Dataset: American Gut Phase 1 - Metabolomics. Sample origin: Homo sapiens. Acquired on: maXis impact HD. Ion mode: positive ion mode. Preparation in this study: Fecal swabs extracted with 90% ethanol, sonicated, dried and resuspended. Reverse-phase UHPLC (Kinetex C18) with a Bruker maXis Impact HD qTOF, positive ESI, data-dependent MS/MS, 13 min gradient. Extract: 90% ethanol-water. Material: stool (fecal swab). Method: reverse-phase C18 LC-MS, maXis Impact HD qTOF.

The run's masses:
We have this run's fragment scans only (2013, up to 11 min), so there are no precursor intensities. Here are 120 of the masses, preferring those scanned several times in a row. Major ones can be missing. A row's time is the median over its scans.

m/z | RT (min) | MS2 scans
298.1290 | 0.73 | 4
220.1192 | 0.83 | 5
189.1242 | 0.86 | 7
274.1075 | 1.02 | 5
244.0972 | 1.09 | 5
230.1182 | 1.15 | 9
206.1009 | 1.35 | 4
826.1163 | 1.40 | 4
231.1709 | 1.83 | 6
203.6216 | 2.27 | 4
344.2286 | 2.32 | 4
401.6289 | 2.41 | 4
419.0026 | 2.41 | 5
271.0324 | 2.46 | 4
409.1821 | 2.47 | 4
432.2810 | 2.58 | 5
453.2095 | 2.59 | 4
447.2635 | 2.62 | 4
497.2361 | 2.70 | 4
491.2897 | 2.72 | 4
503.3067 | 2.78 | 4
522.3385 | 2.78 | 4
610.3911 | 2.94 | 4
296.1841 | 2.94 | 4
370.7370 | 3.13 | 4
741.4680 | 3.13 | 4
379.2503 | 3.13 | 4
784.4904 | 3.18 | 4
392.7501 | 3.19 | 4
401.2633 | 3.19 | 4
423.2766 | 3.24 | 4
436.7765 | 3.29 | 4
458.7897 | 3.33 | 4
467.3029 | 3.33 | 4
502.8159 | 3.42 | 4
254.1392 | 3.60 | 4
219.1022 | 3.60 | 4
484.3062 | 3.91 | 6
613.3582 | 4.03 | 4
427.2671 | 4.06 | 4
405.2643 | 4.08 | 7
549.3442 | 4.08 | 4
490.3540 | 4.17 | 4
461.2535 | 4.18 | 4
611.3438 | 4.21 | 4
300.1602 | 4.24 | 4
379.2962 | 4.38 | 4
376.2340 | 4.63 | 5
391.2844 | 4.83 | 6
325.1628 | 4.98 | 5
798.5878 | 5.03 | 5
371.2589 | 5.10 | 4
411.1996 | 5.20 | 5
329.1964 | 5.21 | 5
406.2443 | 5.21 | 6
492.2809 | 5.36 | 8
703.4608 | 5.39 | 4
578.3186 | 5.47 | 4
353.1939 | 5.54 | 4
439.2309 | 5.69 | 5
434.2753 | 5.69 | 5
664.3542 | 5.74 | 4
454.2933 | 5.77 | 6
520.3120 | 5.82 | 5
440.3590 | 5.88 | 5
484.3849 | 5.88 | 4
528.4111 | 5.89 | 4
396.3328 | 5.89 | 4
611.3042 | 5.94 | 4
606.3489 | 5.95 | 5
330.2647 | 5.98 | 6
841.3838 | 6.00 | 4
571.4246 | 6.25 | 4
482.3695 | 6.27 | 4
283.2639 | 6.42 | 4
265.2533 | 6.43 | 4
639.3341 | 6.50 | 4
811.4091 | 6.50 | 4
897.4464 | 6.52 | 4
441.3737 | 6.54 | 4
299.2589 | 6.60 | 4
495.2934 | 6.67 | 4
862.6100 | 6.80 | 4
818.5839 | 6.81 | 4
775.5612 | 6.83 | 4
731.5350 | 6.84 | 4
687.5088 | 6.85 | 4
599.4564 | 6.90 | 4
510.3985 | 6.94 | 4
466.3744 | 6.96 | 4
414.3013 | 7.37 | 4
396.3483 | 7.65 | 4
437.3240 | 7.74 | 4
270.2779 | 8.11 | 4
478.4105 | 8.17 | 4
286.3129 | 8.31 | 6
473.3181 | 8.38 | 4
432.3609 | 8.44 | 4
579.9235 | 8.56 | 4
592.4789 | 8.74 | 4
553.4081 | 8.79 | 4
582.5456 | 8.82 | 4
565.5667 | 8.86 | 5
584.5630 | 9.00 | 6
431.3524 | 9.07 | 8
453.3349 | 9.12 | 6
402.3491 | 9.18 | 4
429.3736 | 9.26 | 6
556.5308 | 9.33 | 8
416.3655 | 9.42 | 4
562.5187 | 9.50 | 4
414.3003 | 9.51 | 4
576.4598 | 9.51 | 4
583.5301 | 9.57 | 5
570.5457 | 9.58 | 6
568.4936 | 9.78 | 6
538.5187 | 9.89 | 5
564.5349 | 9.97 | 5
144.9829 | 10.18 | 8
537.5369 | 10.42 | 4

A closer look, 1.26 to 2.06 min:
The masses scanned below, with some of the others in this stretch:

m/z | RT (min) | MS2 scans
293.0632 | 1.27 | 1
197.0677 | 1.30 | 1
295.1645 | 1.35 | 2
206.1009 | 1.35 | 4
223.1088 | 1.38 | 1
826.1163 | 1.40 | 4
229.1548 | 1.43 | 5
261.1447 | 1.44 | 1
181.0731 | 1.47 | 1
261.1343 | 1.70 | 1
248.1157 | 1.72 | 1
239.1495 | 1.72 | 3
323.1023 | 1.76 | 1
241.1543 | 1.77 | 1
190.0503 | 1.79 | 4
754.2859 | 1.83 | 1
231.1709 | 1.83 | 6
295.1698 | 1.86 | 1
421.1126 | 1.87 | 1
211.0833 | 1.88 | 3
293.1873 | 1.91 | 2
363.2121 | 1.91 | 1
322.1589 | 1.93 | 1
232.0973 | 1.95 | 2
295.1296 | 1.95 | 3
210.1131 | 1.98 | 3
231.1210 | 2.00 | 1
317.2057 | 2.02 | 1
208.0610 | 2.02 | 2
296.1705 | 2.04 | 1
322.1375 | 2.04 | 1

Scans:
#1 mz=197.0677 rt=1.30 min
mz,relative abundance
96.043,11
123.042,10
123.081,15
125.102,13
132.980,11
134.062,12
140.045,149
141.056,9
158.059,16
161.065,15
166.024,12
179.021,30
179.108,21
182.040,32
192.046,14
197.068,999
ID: Likely formula C7H8N4O3 ([M+H]+, ion C7H9N4O3+).
Fragment ions: 197.068 precursor | 166.024 C6H4N3O3+ (loss of CH5N) | 140.045 C5H6N3O2+ (loss of C2H3NO) | 96.043 C5H6NO+
Ranked candidates for C7H8N4O3 [M+H]+: 1,7-dimethyluric acid, Cn1c(=O)[nH]c2[nH]c(=O)n(C)c2c1=O (39%) | 1,9-dimethyluric acid, Cn1c(=O)[nH]c2c([nH]c(=O)n2C)c1=O (10%) | other (51%)

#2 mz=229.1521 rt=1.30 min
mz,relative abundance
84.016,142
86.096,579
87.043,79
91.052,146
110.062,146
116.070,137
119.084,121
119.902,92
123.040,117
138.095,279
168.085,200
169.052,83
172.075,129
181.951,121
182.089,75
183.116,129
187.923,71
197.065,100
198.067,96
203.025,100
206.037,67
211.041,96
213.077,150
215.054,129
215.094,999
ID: Low-mass fragments fit 116.070 C5H10NO2+, 87.043 C4H7O2+, 86.096 C5H12N+. No confident formula. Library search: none.

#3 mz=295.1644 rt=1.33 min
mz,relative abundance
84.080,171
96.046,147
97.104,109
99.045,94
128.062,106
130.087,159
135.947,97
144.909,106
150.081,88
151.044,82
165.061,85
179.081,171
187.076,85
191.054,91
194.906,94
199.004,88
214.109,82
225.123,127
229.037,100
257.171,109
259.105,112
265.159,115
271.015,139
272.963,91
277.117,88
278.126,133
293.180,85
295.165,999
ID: Tentative composition C15H23N2O4+. This spectrum alone may not be enough to confirm it.

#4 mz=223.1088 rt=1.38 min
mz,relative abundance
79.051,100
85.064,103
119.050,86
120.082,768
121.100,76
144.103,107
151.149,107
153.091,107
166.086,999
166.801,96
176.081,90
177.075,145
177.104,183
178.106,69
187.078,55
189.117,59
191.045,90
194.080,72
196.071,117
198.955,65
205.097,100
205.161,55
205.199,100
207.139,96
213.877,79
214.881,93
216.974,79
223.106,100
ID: [M+H]+ of C11H14N2O3; a weak lead is Glycyl-phenylalanine, NCC(=O)NC(Cc1ccccc1)C(=O)O or something close to it.

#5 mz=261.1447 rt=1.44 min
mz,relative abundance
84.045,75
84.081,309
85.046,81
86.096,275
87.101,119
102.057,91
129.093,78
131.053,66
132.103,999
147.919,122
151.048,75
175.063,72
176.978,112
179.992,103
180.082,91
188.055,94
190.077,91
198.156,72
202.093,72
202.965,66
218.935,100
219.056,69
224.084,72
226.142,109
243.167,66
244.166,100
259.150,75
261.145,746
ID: Tentative composition C11H21N2O5+.

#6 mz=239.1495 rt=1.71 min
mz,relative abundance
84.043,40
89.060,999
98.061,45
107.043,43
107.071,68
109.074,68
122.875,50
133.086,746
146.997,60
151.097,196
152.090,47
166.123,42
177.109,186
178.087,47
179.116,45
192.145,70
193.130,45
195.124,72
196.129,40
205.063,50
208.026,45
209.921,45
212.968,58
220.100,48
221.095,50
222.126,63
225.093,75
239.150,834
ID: [M+H]+ of C10H22O6, probably pentaethylene glycol, OCCOCCOCCOCCOCCO. Class: Organooxygen compounds. This scan alone may not settle the call.
Fragment ions: 239.150 precursor | 89.060 C4H9O2+ (*CCOCCO)
Ranked candidates for C10H22O6 [M+H]+: pentaethylene glycol, OCCOCCOCCOCCOCCO (83%) | other (17%)

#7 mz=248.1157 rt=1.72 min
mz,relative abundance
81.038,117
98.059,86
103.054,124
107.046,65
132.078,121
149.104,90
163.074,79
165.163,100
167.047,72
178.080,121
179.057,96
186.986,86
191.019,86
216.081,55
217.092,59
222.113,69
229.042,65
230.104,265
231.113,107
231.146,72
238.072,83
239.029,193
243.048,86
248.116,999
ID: Mass differences fit H2O to 230.104. Low-mass fragments fit 103.054 C8H7+. No confident formula. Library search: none.

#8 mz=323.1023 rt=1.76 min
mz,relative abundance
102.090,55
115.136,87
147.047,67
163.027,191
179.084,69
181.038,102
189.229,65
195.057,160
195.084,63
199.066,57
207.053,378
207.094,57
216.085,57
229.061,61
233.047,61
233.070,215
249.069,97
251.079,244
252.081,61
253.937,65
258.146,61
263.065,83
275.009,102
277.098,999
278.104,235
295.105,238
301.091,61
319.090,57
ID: Tentative composition C18H15N2O4+.
Fragment ions: 278.104 C17H14N2O2+• | 277.098 C17H13N2O2+ (loss of CH2O2) | 233.070 C15H9N2O+ (loss of C3H6O3) | 229.061 C12H9N2O3+ (loss of C6H6O) | 207.053 C10H9NO4+• | 163.027 C8H5NO3+•

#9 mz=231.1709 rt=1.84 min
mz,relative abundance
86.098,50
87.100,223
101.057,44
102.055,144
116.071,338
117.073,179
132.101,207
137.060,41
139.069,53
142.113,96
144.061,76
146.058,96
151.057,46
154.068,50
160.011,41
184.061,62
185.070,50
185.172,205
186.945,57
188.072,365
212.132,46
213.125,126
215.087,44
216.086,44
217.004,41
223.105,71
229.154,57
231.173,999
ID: Low-mass fragments fit 116.071 C5H10NO2+, 102.055 C4H8NO2+. No confident formula. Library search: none.

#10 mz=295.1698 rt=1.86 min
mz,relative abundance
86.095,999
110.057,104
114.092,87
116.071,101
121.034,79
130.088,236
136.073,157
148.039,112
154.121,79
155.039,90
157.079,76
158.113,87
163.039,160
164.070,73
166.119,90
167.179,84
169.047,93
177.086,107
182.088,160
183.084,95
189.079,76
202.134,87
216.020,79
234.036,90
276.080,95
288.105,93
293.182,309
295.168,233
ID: Low-mass fragments fit 116.071 C5H10NO2+, 114.092 C6H12NO+. No confident formula. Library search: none.

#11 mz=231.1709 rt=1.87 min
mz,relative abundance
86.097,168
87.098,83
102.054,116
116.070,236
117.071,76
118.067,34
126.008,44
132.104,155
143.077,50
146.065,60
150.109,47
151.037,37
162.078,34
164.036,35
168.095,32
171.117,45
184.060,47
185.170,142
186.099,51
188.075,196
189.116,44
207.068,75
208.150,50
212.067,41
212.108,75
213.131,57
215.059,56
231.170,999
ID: Tentative composition C11H23N2O3+.

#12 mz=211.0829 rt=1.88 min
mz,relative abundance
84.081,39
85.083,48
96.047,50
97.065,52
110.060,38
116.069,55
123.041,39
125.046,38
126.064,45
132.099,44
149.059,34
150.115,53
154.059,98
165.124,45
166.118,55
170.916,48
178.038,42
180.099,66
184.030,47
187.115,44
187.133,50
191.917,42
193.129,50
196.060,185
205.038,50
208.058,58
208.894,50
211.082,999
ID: Tentatively 1,3,7-trimethyluric acid, Cn1c(=O)c2c(nc(O)n2C)n(C)c1=O (C8H10N4O3, [M+H]+).

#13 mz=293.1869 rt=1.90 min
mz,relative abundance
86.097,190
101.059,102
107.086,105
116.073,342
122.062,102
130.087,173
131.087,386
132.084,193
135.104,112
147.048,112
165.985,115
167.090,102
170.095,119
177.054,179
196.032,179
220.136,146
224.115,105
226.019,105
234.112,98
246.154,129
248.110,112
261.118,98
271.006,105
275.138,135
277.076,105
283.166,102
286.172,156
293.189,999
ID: Mass differences fit C3H9N to 234.112. Low-mass fragments fit 86.097 C5H12N+. No confident formula. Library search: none.

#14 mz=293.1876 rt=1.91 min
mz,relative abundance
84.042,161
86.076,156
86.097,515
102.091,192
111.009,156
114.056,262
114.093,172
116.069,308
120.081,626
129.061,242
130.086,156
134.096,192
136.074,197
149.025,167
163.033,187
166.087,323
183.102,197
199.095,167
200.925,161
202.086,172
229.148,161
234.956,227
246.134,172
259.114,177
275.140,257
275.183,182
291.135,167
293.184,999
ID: Low-mass fragments fit 120.081 C8H10N+. No confident formula. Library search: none.

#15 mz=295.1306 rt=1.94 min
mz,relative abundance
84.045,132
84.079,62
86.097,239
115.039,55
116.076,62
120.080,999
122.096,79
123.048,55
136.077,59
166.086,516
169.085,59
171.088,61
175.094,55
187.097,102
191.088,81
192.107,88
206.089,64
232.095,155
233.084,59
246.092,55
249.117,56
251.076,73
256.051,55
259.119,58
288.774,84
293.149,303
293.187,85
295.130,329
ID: Tentatively Glutamylphenylalanine, NC(CCC(=O)NC(Cc1ccccc1)C(=O)O)C(=O)O (C14H18N2O5, [M+H]+). Class: Carboxylic acids and derivatives. This scan alone may not settle the call.
Fragment ions: 295.130 precursor | 187.097 C9H15O4+ | 169.085 C9H13O3+ | 166.086 C9H12NO2+ | 122.096 C8H12N+ | 120.080 C8H10N+ | 115.039 C5H7O3+ | 86.097 C5H12N+ | 84.045 C4H6NO+
Ranked candidates for C14H18N2O5 [M+H]+: Glutamylphenylalanine, NC(CCC(=O)NC(Cc1ccccc1)C(=O)O)C(=O)O (53%) | CC(=O)NC(CO)C(=O)NC(Cc1ccccc1)C(=O)O (3%) | other (44%)

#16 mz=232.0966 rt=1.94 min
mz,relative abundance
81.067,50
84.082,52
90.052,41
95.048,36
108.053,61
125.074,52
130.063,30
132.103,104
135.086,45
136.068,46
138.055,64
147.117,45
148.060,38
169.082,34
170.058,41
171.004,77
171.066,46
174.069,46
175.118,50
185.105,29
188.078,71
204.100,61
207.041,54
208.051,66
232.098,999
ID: Tentative composition C13H14NO3+. This scan alone may not settle the call.

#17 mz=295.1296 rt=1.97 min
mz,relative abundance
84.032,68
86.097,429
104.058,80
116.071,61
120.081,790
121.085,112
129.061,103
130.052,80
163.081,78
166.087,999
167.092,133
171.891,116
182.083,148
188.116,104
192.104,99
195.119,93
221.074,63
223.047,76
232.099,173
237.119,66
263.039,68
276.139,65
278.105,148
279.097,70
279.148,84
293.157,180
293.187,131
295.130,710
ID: Tentatively Glutamylphenylalanine, NC(CCC(=O)NC(Cc1ccccc1)C(=O)O)C(=O)O (C14H18N2O5, [M+H]+). Class: Carboxylic acids and derivatives.
Fragment ions: 295.130 precursor | 279.097 C13H15N2O5+ (loss of CH4) | 182.083 C12H10N2+• | 166.087 C9H12NO2+ | 120.081 C8H10N+ | 86.097 C5H12N+
Ranked candidates for C14H18N2O5 [M+H]+: Glutamylphenylalanine, NC(CCC(=O)NC(Cc1ccccc1)C(=O)O)C(=O)O (58%) | CC(=O)NC(CO)C(=O)NC(Cc1ccccc1)C(=O)O (3%) | other (39%)

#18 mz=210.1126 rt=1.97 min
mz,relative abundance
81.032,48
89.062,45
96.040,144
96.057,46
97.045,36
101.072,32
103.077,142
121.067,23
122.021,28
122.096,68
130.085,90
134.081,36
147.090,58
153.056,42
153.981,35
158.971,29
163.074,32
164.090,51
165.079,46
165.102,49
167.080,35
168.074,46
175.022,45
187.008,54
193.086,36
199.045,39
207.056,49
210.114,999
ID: Mass differences fit NH3 to 193.086. Low-mass fragments fit 122.096 C8H12N+, 101.072 C4H9N2O+. No confident formula. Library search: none.

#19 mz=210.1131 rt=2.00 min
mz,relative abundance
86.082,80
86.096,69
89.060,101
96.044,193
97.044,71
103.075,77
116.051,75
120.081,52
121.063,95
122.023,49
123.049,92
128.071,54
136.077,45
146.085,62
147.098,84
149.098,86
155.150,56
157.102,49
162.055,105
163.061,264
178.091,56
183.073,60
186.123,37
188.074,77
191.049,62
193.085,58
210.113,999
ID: Tentative composition C11H16NO3+.

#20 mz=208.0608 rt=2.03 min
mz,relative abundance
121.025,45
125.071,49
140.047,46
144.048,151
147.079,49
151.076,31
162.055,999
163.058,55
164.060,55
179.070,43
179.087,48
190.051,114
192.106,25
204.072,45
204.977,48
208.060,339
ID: Likely formula C10H9NO4 ([M+H]+, ion C10H10NO4+). This scan alone may not settle the call.
Fragment ions: 208.060 precursor | 162.055 C9H8NO2+ (loss of CH2O2)
Ranked candidates for C10H9NO4 [M+H]+: 2-(6-hydroxy-2-oxo-1,3-dihydroindol-3-yl)acetic acid, O=C(O)CC1C(=O)Nc2cc(O)ccc21 (7%) | 2-(7-hydroxy-2-oxo-1,3-dihydroindol-3-yl)acetic acid, O=C(O)CC1C(=O)Nc2c(O)cccc21 (6%) | 2-(5-hydroxy-2-oxo-1,3-dihydroindol-3-yl)acetic acid, O=C(O)CC1C(=O)Nc2ccc(O)cc21 (in silico) (4%) | other (83%)

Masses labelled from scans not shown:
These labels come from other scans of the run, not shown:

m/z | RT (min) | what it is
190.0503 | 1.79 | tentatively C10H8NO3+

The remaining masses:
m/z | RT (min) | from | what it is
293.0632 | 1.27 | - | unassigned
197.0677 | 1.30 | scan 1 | probably C7H8N4O3 [M+H]+
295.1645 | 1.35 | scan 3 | tentatively C15H23N2O4+
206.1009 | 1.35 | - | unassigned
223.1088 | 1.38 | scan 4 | tentatively Glycyl-phenylalanine or an isomer, C11H14N2O3 [M+H]+
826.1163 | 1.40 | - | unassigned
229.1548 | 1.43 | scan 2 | unassigned
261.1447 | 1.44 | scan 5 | tentatively C11H21N2O5+
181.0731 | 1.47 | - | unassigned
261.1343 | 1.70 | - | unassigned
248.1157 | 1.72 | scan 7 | unassigned
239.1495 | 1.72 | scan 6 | likely pentaethylene glycol, C10H22O6 [M+H]+, usually a lab contaminant
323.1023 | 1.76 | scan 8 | tentatively C18H15N2O4+
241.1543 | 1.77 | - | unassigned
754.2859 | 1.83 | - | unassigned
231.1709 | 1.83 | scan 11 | tentatively C11H23N2O3+
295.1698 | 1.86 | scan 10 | unassigned
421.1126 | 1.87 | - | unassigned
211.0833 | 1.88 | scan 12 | tentatively 1,3,7-trimethyluric acid, C8H10N4O3 [M+H]+
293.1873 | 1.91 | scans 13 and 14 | unassigned
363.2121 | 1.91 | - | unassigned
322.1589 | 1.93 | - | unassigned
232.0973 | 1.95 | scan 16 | tentatively C13H14NO3+
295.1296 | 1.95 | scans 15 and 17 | tentatively Glutamylphenylalanine, C14H18N2O5 [M+H]+
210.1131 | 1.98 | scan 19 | tentatively C11H16NO3+
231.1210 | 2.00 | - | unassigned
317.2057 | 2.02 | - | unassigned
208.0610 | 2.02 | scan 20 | probably C10H9NO4 [M+H]+
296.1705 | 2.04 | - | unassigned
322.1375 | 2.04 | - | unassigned